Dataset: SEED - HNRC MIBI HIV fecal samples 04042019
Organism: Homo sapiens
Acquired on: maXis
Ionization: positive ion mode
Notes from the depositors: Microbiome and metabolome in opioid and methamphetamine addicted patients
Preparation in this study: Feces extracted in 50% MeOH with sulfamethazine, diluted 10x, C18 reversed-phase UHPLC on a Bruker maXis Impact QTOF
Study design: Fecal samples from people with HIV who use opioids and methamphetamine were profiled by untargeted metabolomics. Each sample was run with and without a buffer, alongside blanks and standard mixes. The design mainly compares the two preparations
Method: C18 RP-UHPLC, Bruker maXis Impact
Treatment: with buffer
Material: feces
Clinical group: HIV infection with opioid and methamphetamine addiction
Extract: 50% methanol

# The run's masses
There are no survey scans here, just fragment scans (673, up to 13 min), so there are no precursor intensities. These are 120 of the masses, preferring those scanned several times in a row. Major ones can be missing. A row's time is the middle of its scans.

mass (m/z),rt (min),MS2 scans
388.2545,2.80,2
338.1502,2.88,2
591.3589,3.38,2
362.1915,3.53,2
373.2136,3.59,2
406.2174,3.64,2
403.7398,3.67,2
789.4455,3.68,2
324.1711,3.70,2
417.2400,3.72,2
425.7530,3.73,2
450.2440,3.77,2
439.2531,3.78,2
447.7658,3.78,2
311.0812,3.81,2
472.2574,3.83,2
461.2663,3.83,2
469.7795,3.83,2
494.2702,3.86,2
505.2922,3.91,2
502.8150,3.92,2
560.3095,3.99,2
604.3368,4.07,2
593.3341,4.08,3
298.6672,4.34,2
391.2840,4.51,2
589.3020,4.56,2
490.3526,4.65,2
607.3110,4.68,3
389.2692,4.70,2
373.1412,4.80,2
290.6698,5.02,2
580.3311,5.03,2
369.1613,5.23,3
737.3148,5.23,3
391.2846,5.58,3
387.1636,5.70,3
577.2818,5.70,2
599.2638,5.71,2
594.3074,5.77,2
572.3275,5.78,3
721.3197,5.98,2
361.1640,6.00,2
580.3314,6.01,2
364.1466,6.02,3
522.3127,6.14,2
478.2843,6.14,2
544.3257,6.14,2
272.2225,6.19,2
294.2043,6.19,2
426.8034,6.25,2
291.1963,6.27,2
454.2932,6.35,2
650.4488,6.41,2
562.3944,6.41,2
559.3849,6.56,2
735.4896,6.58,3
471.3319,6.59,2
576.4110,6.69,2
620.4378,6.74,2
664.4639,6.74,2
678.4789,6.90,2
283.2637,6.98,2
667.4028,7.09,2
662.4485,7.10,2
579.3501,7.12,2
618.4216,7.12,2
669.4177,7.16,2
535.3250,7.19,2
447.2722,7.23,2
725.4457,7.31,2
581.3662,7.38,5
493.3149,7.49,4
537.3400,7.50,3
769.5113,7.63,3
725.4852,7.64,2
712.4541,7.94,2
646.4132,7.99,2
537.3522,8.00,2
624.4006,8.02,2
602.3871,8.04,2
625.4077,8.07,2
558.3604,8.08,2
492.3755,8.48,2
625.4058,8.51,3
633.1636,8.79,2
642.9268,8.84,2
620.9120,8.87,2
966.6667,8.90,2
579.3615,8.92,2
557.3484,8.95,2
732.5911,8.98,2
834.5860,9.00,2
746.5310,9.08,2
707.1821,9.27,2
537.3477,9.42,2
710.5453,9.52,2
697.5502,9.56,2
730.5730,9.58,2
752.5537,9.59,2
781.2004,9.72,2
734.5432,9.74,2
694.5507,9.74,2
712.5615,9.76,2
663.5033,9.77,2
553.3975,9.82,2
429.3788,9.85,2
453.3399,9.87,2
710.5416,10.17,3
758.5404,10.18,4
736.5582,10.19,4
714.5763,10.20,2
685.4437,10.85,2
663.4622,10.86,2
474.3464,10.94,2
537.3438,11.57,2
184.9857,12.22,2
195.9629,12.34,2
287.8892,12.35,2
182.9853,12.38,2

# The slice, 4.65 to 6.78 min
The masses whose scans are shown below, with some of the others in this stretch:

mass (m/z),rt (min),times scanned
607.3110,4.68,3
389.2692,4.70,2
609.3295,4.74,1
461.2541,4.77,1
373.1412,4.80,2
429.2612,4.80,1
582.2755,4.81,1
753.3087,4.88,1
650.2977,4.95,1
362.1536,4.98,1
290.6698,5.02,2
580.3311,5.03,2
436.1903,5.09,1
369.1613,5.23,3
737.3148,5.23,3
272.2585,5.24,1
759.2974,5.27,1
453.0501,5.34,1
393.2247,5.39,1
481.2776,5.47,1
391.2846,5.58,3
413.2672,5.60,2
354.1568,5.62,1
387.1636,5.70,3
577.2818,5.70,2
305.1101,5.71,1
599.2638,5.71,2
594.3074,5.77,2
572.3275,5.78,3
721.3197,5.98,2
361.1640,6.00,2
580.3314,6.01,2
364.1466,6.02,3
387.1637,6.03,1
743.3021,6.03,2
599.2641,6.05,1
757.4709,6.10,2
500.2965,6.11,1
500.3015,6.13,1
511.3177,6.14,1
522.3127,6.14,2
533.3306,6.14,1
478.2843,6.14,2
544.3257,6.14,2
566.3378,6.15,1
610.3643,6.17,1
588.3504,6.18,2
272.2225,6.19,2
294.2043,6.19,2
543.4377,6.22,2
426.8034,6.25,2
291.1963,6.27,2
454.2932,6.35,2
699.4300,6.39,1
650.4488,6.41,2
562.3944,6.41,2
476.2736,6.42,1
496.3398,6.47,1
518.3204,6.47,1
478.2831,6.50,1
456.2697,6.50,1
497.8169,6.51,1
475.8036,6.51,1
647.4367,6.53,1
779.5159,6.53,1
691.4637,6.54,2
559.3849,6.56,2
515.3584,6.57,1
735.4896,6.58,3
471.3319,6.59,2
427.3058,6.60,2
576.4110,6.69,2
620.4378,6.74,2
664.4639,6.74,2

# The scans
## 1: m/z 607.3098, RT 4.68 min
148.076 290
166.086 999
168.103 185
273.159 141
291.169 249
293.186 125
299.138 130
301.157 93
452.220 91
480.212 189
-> Tentative composition C33H43N4O7+. Confidence 0.88.
Annotated peaks: 480.212 C26H30N3O6+ | 293.186 C16H25N2O3+ | 273.159 C16H21N2O2+ | 168.103 C9H14NO2+ | 166.086 C9H12NO2+ | 148.076 C9H10NO+

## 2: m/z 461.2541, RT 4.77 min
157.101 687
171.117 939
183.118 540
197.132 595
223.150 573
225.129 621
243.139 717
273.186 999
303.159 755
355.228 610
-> Ion C26H37O7+, likely [M+H]+ of C26H36O7; structure open. Confidence 0.72.
Annotated peaks: 303.159 C18H23O4+ | 273.186 C18H25O2+ | 243.139 C16H19O2+ | 197.132 C15H17+ | 183.118 C14H15+ | 171.117 C13H15+ | 157.101 C12H13+

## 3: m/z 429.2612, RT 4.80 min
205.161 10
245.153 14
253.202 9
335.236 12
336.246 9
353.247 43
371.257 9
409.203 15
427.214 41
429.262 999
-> Ion C24H38NaO5+, likely [M+Na]+ of C24H38O5; structure open.

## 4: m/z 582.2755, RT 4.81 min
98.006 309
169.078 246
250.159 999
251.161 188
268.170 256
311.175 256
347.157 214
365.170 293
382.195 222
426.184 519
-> [M+H]+ of C30H39N5O5S; best candidate, uncertain: CNC(=O)NC(C(=O)NC(Cc1ccccc1)CC(O)C(Cc1ccccc1)NC(=O)OCc1cncs1)C(C)C. Confidence 0.65.
Candidates for C30H39N5O5S [M+H]+, with the chance of each: CNC(=O)NC(C(=O)NC(Cc1ccccc1)CC(O)C(Cc1ccccc1)NC(=O)OCc1cncs1)C(C)C 0.65 | other 0.35
Annotated peaks: 426.184 C23H28N3O3S+ | 382.195 C22H28N3OS+ | 365.170 C16H23N5O5+• | 347.157 C22H23N2S+ | 268.170 C18H22NO+ | 98.006 C4H4NS+

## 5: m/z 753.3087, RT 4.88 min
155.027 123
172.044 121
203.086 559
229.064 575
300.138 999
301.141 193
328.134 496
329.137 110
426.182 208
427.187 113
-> [M+H]+ of C37H48N6O7S2; best candidate, uncertain: CC(C)C(NC(=O)N(C)Cc1csc(C(C)(O)CO)n1)C(=O)NC(Cc1ccccc1)CC(O)C(Cc1ccccc1)NC(=O)OCc1cncs1. Confidence 0.63. Likely class: Carboxylic acids and derivatives.
Candidates for C37H48N6O7S2 [M+H]+, with the chance of each: CC(C)C(NC(=O)N(C)Cc1csc(C(C)(O)CO)n1)C(=O)NC(Cc1ccccc1)CC(O)C(Cc1ccccc1)NC(=O)OCc1cncs1 0.63 | CC(C)C(NC(=O)N(C)Cc1csc(C(C)(C)OO)n1)C(=O)NC(Cc1ccccc1)CC(O)C(Cc1ccccc1)NC(=O)OCc1cncs1 0.08 | other 0.29
Annotated peaks: 172.044 C7H10NO2S+ | 155.027 C6H7N2OS+

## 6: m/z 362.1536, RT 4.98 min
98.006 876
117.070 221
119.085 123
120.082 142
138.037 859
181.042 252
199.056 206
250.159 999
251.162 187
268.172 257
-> By mass alone: 117.070 C9H9+.

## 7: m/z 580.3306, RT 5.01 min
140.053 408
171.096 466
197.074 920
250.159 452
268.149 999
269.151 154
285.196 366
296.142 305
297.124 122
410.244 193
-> [M+H]+ of C32H45N5O3S; a weak lead is CC(C)c1nc(CN(C)C(=O)NC(C(=O)NC(Cc2ccccc2)CC(O)C(N)Cc2ccccc2)C(C)C)cs1 or something close to it. Confidence 0.52.
Candidates for C32H45N5O3S [M+H]+, with the chance of each: CC(C)c1nc(CN(C)C(=O)NC(C(=O)NC(Cc2ccccc2)CC(O)C(N)Cc2ccccc2)C(C)C)cs1 0.48 | other 0.52
Annotated peaks: 410.244 C24H32N3O3+ | 297.124 C17H17N2O3+ | 296.142 C14H22N3O2S+ | 285.196 C18H25N2O+ | 197.074 C9H13N2OS+ | 171.096 C8H15N2S+ | 140.053 C7H10NS+

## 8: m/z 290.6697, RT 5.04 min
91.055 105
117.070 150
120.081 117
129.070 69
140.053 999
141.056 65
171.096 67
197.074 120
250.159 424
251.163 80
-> Not annotated.

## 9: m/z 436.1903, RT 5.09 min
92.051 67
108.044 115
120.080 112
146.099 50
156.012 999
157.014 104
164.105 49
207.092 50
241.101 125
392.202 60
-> [M+H]+ of C21H29N3O5S, probably CC(C)CN(CC(O)C(Cc1ccccc1)NC(=O)O)S(=O)(=O)c1ccc(N)cc1. Confidence 0.74. Likely class: Benzene and substituted derivatives.
Candidates for C21H29N3O5S [M+H]+, with the chance of each: CC(C)CN(CC(O)C(Cc1ccccc1)NC(=O)O)S(=O)(=O)c1ccc(N)cc1 0.74 | other 0.26
Annotated peaks: 207.092 C14H11N2+ | 156.012 C6H6NO2S+ (piece *S(=O)(=O)c1ccc(N)cc1) | 146.099 C7H16NS+ | 120.080 C8H10N+ | 108.044 C6H6NO+

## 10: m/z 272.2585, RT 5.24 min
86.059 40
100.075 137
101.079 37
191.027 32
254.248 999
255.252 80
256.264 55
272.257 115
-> Ion C16H34NO2+, likely [M+H]+ of C16H33NO2; structure open. Confidence 0.81.
Candidates for C16H33NO2 [M+H]+, with the chance of each: CCCCCCCCCCCCN1CCOC(O)C1 (in silico) 0.11 | other 0.89
Annotated peaks: 272.257 C16H34NO2+ (precursor) | 254.248 C16H32NO+ (H2O lost) | 100.075 C5H10NO+

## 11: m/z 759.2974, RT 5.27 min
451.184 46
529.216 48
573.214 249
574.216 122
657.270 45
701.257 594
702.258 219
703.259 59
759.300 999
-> Tentative composition C37H48N6NaO6S2+.

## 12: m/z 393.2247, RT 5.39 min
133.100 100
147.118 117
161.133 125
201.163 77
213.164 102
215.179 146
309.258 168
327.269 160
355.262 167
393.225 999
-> By mass alone: 161.133 C12H17+.

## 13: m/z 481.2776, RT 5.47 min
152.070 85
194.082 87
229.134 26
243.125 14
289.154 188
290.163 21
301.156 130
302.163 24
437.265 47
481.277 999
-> The ion is C24H42NaO8+. Another ion of the same compound would help confirm this.

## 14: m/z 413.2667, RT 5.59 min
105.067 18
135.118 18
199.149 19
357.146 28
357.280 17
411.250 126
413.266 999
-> Ion C24H38NaO4+, likely [M+Na]+ of C24H38O4; structure open.

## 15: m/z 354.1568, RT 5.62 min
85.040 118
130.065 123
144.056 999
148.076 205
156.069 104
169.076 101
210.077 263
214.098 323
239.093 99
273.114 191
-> By mass alone: 144.056 C8H6N3+, 130.065 C9H8N+, 85.040 C3H5N2O+.

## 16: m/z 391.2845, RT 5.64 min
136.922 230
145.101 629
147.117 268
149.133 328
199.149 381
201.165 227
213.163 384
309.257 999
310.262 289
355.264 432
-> Elutes with scan 14, and together they fit one molecule, C24H38O4, as [M+Na]+ there and [M+H]+ here. [M+H]+ of C24H38O4; best candidate, uncertain: 12-Ketolithocholic acid, CC(CCC(=O)O)C1CCC2C3CCC4CC(O)CCC4(C)C3CC(=O)C12C. Confidence 0.62.
Candidates for C24H38O4 [M+H]+, with the chance of each: 12-Ketolithocholic acid, CC(CCC(=O)O)C1CCC2C3CCC4CC(O)CCC4(C)C3CC(=O)C12C 0.62 | 3beta-Hydroxy-11-oxo-5beta-cholan-24-oic Acid, CC(CCC(=O)O)C1CCC2C3CCC4CC(O)CCC4(C)C3C(=O)CC12C 0.04 | 7beta-Hydroxy-12-oxo-5beta-cholan-24-oic Acid, CC(CCC(=O)O)C1CCC2C3C(O)CC4CCCCC4(C)C3CC(=O)C12C 0.04 | 3a,7k-chenodeoxy-cholic-acid, CC(CCC(=O)O)C1CCC2C3C(=O)CC4CC(O)CCC4(C)C3CCC12C 0.03 | other 0.27
Annotated peaks: 355.264 C24H35O2+ (2 H2O lost) | 309.257 C23H33+ | 213.163 C16H21+ | 199.149 C15H19+ | 149.133 C11H17+ | 147.117 C11H15+ | 145.101 C11H13+

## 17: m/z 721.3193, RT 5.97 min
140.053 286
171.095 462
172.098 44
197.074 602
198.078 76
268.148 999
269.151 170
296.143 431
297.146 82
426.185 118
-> Level 2: Ritonavir | C37H48N6O5S2 | [M+H]+ | CC(C)c1nc(CN(C)C(=O)NC(C(=O)NC(Cc2ccccc2)CC(O)C(Cc2ccccc2)NC(=O)OCc2cncs2)C(C)C)cs1.
Annotated peaks: 268.148 C13H22N3OS+ (piece *C(NC(=O)N(C)Cc1csc(C(C)C)n1)C(C)C) | 197.074 C9H13N2OS+ (piece *C(=O)N(C)Cc1csc(C(C)C)n1) | 171.095 C8H15N2S+ (piece *N(C)Cc1csc(C(C)C)n1) | 140.053 C7H10NS+ (piece *Cc1csc(C(C)C)n1)

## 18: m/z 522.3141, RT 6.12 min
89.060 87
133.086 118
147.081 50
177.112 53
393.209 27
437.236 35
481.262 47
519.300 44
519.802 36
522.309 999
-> By mass alone: 133.086 C6H13O3+, 89.060 C4H9O2+. Possible markers: 133.086 (polyethylene glycol unit), 89.060 (polyethylene glycol unit).

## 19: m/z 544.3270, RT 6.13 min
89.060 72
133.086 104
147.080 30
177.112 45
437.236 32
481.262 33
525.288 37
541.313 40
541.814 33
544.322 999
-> By mass alone: 133.086 C6H13O3+, 89.060 C4H9O2+. Possible markers: 133.086 (polyethylene glycol unit), 89.060 (polyethylene glycol unit).

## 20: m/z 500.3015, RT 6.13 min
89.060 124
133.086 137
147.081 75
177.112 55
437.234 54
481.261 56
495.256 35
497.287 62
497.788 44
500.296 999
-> By mass alone: 133.086 C6H13O3+, 89.060 C4H9O2+. Possible markers: 133.086 (polyethylene glycol unit), 89.060 (polyethylene glycol unit).

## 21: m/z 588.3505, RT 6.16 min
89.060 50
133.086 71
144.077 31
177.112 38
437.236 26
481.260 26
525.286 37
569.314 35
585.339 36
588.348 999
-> By mass alone: 144.077 C5H10N3O2+, 133.086 C6H13O3+, 89.060 C4H9O2+. Possible markers: 133.086 (polyethylene glycol unit), 89.060 (polyethylene glycol unit).

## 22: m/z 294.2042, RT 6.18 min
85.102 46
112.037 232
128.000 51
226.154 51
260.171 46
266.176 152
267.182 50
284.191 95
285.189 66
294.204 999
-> [M+Na]+ of C15H29NO3; probably N-Dodecanoyl-N-methylglycine, CCCCCCCCCCCC(=O)N(C)CC(=O)O or a near isomer.

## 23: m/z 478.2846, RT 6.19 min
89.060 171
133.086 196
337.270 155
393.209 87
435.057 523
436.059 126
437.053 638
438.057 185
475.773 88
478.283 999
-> By mass alone: 133.086 C6H13O3+, 89.060 C4H9O2+. Possible markers: 133.086 (polyethylene glycol unit), 89.060 (polyethylene glycol unit).

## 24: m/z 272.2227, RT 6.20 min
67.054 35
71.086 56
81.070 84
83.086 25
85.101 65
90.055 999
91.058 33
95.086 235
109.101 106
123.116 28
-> Comes out with scan 22, and together they fit one molecule, C15H29NO3, as [M+Na]+ there and [M+H]+ here. The ion is then C15H30NO3+.
Annotated peaks: 109.101 C8H13+ | 95.086 C7H11+ | 90.055 C3H8NO2+ | 85.101 C6H13+ | 81.070 C6H9+ | 71.086 C5H11+

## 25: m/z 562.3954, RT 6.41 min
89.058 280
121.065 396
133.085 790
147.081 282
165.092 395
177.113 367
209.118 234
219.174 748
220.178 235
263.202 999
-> Ion C29H56NO9+, likely [M+NH4]+ of C29H52O9; structure open. Confidence 0.98.
Annotated peaks: 263.202 C17H27O2+ | 219.174 C15H23O+ | 209.118 C12H17O3+ | 177.113 C8H17O4+ | 147.081 C10H11O+ | 133.085 C6H13O3+ | 121.065 C8H9O+

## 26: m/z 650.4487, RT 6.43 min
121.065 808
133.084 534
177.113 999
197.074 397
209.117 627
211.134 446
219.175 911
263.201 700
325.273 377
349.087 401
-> [M+NH4]+ of C33H60O11; a weak lead is CCCCCCCCOc1ccc(COCCOCCOCCOCCOCCOCCOCCOCCOCCO)cc1 or something close to it. This scan alone may not settle the call. Confidence 0.50.
Annotated peaks: 263.201 C17H27O2+ | 219.175 C15H23O+ | 211.134 C12H19O3+ | 209.117 C12H17O3+ | 177.113 C8H17O4+ | 121.065 C8H9O+

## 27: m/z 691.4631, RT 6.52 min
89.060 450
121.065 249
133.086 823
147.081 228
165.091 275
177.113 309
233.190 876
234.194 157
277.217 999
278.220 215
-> The ion is C36H67O12+. Confidence 0.92.
Annotated peaks: 277.217 C18H29O2+ | 233.190 C16H25O+ | 177.113 C8H17O4+ | 165.091 C10H13O2+ | 147.081 C10H11O+ | 133.086 C6H13O3+ | 121.065 C8H9O+ | 89.060 C4H9O2+

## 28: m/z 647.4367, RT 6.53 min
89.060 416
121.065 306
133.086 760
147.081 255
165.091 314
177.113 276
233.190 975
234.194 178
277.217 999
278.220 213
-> Ion C34H63O11+, likely [M+H]+ of C34H62O11; structure open. Confidence 0.94.
Candidates for C34H62O11 [M+H]+, with the chance of each: Oxtoxynol-10, CC(C)(C)CC(C)(C)c1ccc(OCCOCCOCCOCCOCCOCCOCCOCCOCCOCCO)cc1 0.45 | CCCCCCCCc1ccc(OCCOCCOCCOCCOCCOCCOCCOCCOCCOCCO)cc1 0.10 | CC(C)(C)CC(C)(C)c1ccccc1OCCOCCOCCOCCOCCOCCOCCOCCOCCOCCO 0.04 | other 0.41
Annotated peaks: 277.217 C18H29O2+ | 233.190 C16H25O+ | 177.113 C8H17O4+ | 165.091 C10H13O2+ | 147.081 C10H11O+ | 133.086 C6H13O3+ | 121.065 C8H9O+ | 89.060 C4H9O2+

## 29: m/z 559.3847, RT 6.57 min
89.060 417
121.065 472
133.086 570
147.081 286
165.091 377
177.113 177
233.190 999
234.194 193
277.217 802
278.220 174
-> Ion C30H55O9+, likely [M+H]+ of C30H54O9; structure open. Confidence 0.93.
Candidates for C30H54O9 [M+H]+, with the chance of each: Anapoe-X-114, CC(C)(C)CC(C)(C)c1ccc(OCCOCCOCCOCCOCCOCCOCCOCCO)cc1 0.38 | CCCCCCCCc1ccc(OCCOCCOCCOCCOCCOCCOCCOCCO)cc1 0.15 | other 0.47
Annotated peaks: 277.217 C18H29O2+ | 233.190 C16H25O+ | 165.091 C10H13O2+ | 147.081 C10H11O+ | 133.086 C6H13O3+ | 121.065 C8H9O+ | 89.060 C4H9O2+

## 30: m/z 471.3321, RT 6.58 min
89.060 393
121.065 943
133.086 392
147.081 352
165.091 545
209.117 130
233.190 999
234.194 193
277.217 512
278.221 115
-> [M+H]+ of C26H46O7; best candidate, uncertain: CC(C)(C)CC(C)(C)c1ccc(OCCOCCOCCOCCOCCOCCO)cc1. Confidence 0.64.
Candidates for C26H46O7 [M+H]+, with the chance of each: CC(C)(C)CC(C)(C)c1ccc(OCCOCCOCCOCCOCCOCCO)cc1 0.64 | other 0.36
Annotated peaks: 277.217 C18H29O2+ | 233.190 C16H25O+ | 209.117 C12H17O3+ | 165.091 C10H13O2+ | 147.081 C10H11O+ | 121.065 C8H9O+

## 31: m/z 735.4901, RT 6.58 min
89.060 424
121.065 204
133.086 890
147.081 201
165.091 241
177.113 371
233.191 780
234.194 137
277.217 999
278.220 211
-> [M+H]+ of C38H70O13; a weak lead is CCCCCCCCc1ccc(OCCOCCOCCOCCOCCOCCOCCOCCOCCOCCOCCOCCO)cc1 or something close to it. Confidence 0.51.
Annotated peaks: 277.217 C18H29O2+ | 233.191 C16H25O+ | 177.113 C8H17O4+ | 165.091 C10H13O2+ | 147.081 C10H11O+ | 133.086 C6H13O3+ | 121.065 C8H9O+ | 89.060 C4H9O2+

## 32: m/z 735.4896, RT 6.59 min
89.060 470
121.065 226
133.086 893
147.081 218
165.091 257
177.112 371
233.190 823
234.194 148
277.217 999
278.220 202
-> [M+H]+ of C38H70O13; a weak lead is CCCCCCCCc1ccc(OCCOCCOCCOCCOCCOCCOCCOCCOCCOCCOCCOCCO)cc1 or something close to it. Confidence 0.51.
Annotated peaks: 277.217 C18H29O2+ | 233.190 C16H25O+ | 177.112 C8H17O4+ | 165.091 C10H13O2+ | 147.081 C10H11O+ | 133.086 C6H13O3+ | 121.065 C8H9O+ | 89.060 C4H9O2+

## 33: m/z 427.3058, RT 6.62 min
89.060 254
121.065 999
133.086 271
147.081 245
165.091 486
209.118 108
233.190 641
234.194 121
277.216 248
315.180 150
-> [M+H]+ of C24H42O6; best candidate, uncertain: CC(C)(C)CC(C)(C)c1ccc(OCCOCCOCCOCCOCCO)cc1. Confidence 0.65.
Candidates for C24H42O6 [M+H]+, with the chance of each: CC(C)(C)CC(C)(C)c1ccc(OCCOCCOCCOCCOCCO)cc1 0.65 | CCCCCC(C)(C)c1ccc(OCCOCCOCCOCCOCCO)cc1 0.04 | other 0.31
Annotated peaks: 315.180 C16H27O6+ | 277.216 C18H29O2+ | 233.190 C16H25O+ | 209.118 C12H17O3+ | 165.091 C10H13O2+ | 147.081 C10H11O+ | 121.065 C8H9O+

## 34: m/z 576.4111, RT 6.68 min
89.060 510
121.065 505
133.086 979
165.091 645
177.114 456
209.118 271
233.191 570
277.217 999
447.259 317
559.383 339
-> [M+NH4]+ of C30H54O9; best candidate, uncertain: Anapoe-X-114, CC(C)(C)CC(C)(C)c1ccc(OCCOCCOCCOCCOCCOCCOCCOCCO)cc1. Confidence 0.59.
Candidates for C30H54O9 [M+NH4]+, with the chance of each: Anapoe-X-114, CC(C)(C)CC(C)(C)c1ccc(OCCOCCOCCOCCOCCOCCOCCOCCO)cc1 0.59 | other 0.41
Annotated peaks: 559.383 C30H55O9+ (NH3 lost) | 447.259 C22H39O9+ | 277.217 C18H29O2+ | 233.191 C16H25O+ | 209.118 C12H17O3+ | 165.091 C10H13O2+ | 133.086 C6H13O3+ | 121.065 C8H9O+ | 89.060 C4H9O2+

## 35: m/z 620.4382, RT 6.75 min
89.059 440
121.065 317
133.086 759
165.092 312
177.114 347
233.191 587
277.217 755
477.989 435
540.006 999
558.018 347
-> The ion is C32H62NO10+. Confidence 1.00.
Annotated peaks: 277.217 C18H29O2+ | 233.191 C16H25O+ | 165.092 C10H13O2+ | 133.086 C6H13O3+ | 121.065 C8H9O+ | 89.059 C4H9O2+

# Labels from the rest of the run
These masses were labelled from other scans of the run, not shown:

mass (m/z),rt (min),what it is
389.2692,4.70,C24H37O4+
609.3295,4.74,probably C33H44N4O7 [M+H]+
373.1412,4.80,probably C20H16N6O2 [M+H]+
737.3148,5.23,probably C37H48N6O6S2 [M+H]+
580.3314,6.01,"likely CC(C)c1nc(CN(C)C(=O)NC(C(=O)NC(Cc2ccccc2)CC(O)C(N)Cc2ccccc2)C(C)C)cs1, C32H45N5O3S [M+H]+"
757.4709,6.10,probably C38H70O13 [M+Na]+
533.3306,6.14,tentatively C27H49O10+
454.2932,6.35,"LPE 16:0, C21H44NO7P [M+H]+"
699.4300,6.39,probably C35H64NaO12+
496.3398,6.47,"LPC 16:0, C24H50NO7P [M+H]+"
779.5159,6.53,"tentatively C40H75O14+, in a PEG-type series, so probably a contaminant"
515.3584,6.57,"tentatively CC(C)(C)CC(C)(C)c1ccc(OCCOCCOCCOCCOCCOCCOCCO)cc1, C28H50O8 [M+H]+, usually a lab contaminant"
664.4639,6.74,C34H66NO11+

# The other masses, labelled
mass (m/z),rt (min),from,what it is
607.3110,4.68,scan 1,tentatively C33H43N4O7+
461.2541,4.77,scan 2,probably C26H36O7 [M+H]+
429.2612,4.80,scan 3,probably C24H38O5 [M+Na]+
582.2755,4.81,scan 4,"tentatively CNC(=O)NC(C(=O)NC(Cc1ccccc1)CC(O)C(Cc1ccccc1)NC(=O)OCc1cncs1)C(C)C, C30H39N5O5S [M+H]+"
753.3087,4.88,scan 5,"tentatively CC(C)C(NC(=O)N(C)Cc1csc(C(C)(O)CO)n1)C(=O)NC(Cc1ccccc1)CC(O)C(Cc1ccccc1)NC(=O)OCc1cncs1, C37H48N6O7S2 [M+H]+"
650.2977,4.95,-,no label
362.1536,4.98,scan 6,no label
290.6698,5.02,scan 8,no label
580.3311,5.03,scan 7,"tentatively CC(C)c1nc(CN(C)C(=O)NC(C(=O)NC(Cc2ccccc2)CC(O)C(N)Cc2ccccc2)C(C)C)cs1 or an isomer, C32H45N5O3S [M+H]+"
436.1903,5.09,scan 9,"likely CC(C)CN(CC(O)C(Cc1ccccc1)NC(=O)O)S(=O)(=O)c1ccc(N)cc1, C21H29N3O5S [M+H]+"
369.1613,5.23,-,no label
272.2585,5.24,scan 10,probably C16H33NO2 [M+H]+
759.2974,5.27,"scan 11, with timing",probably [M+Na]+ of the molecule that gives 737.3148 (C37H48N6O6S2)
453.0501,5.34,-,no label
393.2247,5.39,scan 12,no label
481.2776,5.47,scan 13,probably C24H42NaO8+
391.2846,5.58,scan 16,"tentatively 12-Ketolithocholic acid, C24H38O4 [M+H]+"
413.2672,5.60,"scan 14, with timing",probably [M+Na]+ of the molecule that gives 391.2846 (tentatively 12-Ketolithocholic acid)
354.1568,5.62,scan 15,no label
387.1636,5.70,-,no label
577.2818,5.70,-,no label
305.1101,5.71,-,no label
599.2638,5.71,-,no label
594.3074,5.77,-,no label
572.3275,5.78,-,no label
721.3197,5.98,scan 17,"putatively Ritonavir, C37H48N6O5S2 [M+H]+"
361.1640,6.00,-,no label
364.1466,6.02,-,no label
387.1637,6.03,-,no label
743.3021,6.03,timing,probably [M+Na]+ of the molecule that gives 721.3197 (putatively Ritonavir)
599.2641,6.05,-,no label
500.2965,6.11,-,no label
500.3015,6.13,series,"probably a PEG-type polymer or detergent, one of a series 44.026 Da apart in neutral mass"
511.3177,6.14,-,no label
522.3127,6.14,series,"probably a PEG-type polymer or detergent, one of a series 44.026 Da apart in neutral mass"
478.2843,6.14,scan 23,no label
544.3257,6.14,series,"probably a PEG-type polymer or detergent, one of a series 44.026 Da apart in neutral mass"
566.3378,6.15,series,"probably a PEG-type polymer or detergent, one of a series 44.026 Da apart in neutral mass"
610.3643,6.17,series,"probably a PEG-type polymer or detergent, one of a series 44.026 Da apart in neutral mass"
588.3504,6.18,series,"probably a PEG-type polymer or detergent, one of a series 44.026 Da apart in neutral mass"
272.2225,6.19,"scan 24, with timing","probably [M+H]+ of the molecule that gives 294.2043 (likely N-Dodecanoyl-N-methylglycine or an isomer), usually a lab contaminant"
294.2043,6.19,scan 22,"likely N-Dodecanoyl-N-methylglycine or an isomer, C15H29NO3 [M+Na]+, usually a lab contaminant"
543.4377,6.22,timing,"probably [2M+H]+ of the molecule that gives 294.2043 (likely N-Dodecanoyl-N-methylglycine or an isomer), usually a lab contaminant"
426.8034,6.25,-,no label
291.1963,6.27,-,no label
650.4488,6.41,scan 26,"tentatively CCCCCCCCOc1ccc(COCCOCCOCCOCCOCCOCCOCCOCCOCCO)cc1 or an isomer, C33H60O11 [M+NH4]+, usually a lab contaminant"
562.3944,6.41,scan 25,probably C29H52O9 [M+NH4]+
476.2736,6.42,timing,probably [M+Na]+ of the molecule that gives 454.2932 (LPE 16:0)
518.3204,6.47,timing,probably [M+Na]+ of the molecule that gives 496.3398 (LPC 16:0)
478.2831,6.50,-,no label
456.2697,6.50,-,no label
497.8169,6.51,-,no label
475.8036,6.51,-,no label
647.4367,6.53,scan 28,"probably C34H62O11 [M+H]+, in a PEG-type series, so probably a contaminant"
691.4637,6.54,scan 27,"C36H67O12+, in a PEG-type series, so probably a contaminant"
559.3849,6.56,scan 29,"probably C30H54O9 [M+H]+, in a PEG-type series, so probably a contaminant"
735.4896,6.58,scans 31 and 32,"tentatively CCCCCCCCc1ccc(OCCOCCOCCOCCOCCOCCOCCOCCOCCOCCOCCOCCO)cc1 or an isomer, C38H70O13 [M+H]+, usually a lab contaminant"
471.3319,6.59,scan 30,"tentatively CC(C)(C)CC(C)(C)c1ccc(OCCOCCOCCOCCOCCOCCO)cc1, C26H46O7 [M+H]+, usually a lab contaminant"
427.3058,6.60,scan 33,"tentatively CC(C)(C)CC(C)(C)c1ccc(OCCOCCOCCOCCOCCO)cc1, C24H42O6 [M+H]+, usually a lab contaminant"
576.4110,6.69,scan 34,"tentatively Anapoe-X-114, C30H54O9 [M+NH4]+, usually a lab contaminant"
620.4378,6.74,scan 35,C32H62NO10+

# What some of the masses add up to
- At 5.23 min, 2 masses probably come from one molecule, C37H48N6O6S2: 737.3148 [M+H]+ and 759.2974 [M+Na]+.
- At 5.58 min, 2 masses probably come from one molecule, tentatively 12-Ketolithocholic acid (C24H38O4): 391.2846 [M+H]+ and 413.2672 [M+Na]+.
- At 5.98 min, 2 masses probably come from one molecule, putatively Ritonavir (C37H48N6O5S2): 721.3197 [M+H]+ and 743.3021 [M+Na]+.
- At 6.19 min, 3 masses probably come from one molecule, likely N-Dodecanoyl-N-methylglycine or an isomer (C15H29NO3), usually a lab contaminant: 294.2043 [M+Na]+, 272.2225 [M+H]+ and 543.4377 [2M+H]+.
- At 6.35 min, 2 masses probably come from one molecule, LPE 16:0 (C21H44NO7P): 454.2932 [M+H]+ and 476.2736 [M+Na]+.
- At 6.47 min, 2 masses probably come from one molecule, LPC 16:0 (C24H50NO7P): 496.3398 [M+H]+ and 518.3204 [M+Na]+.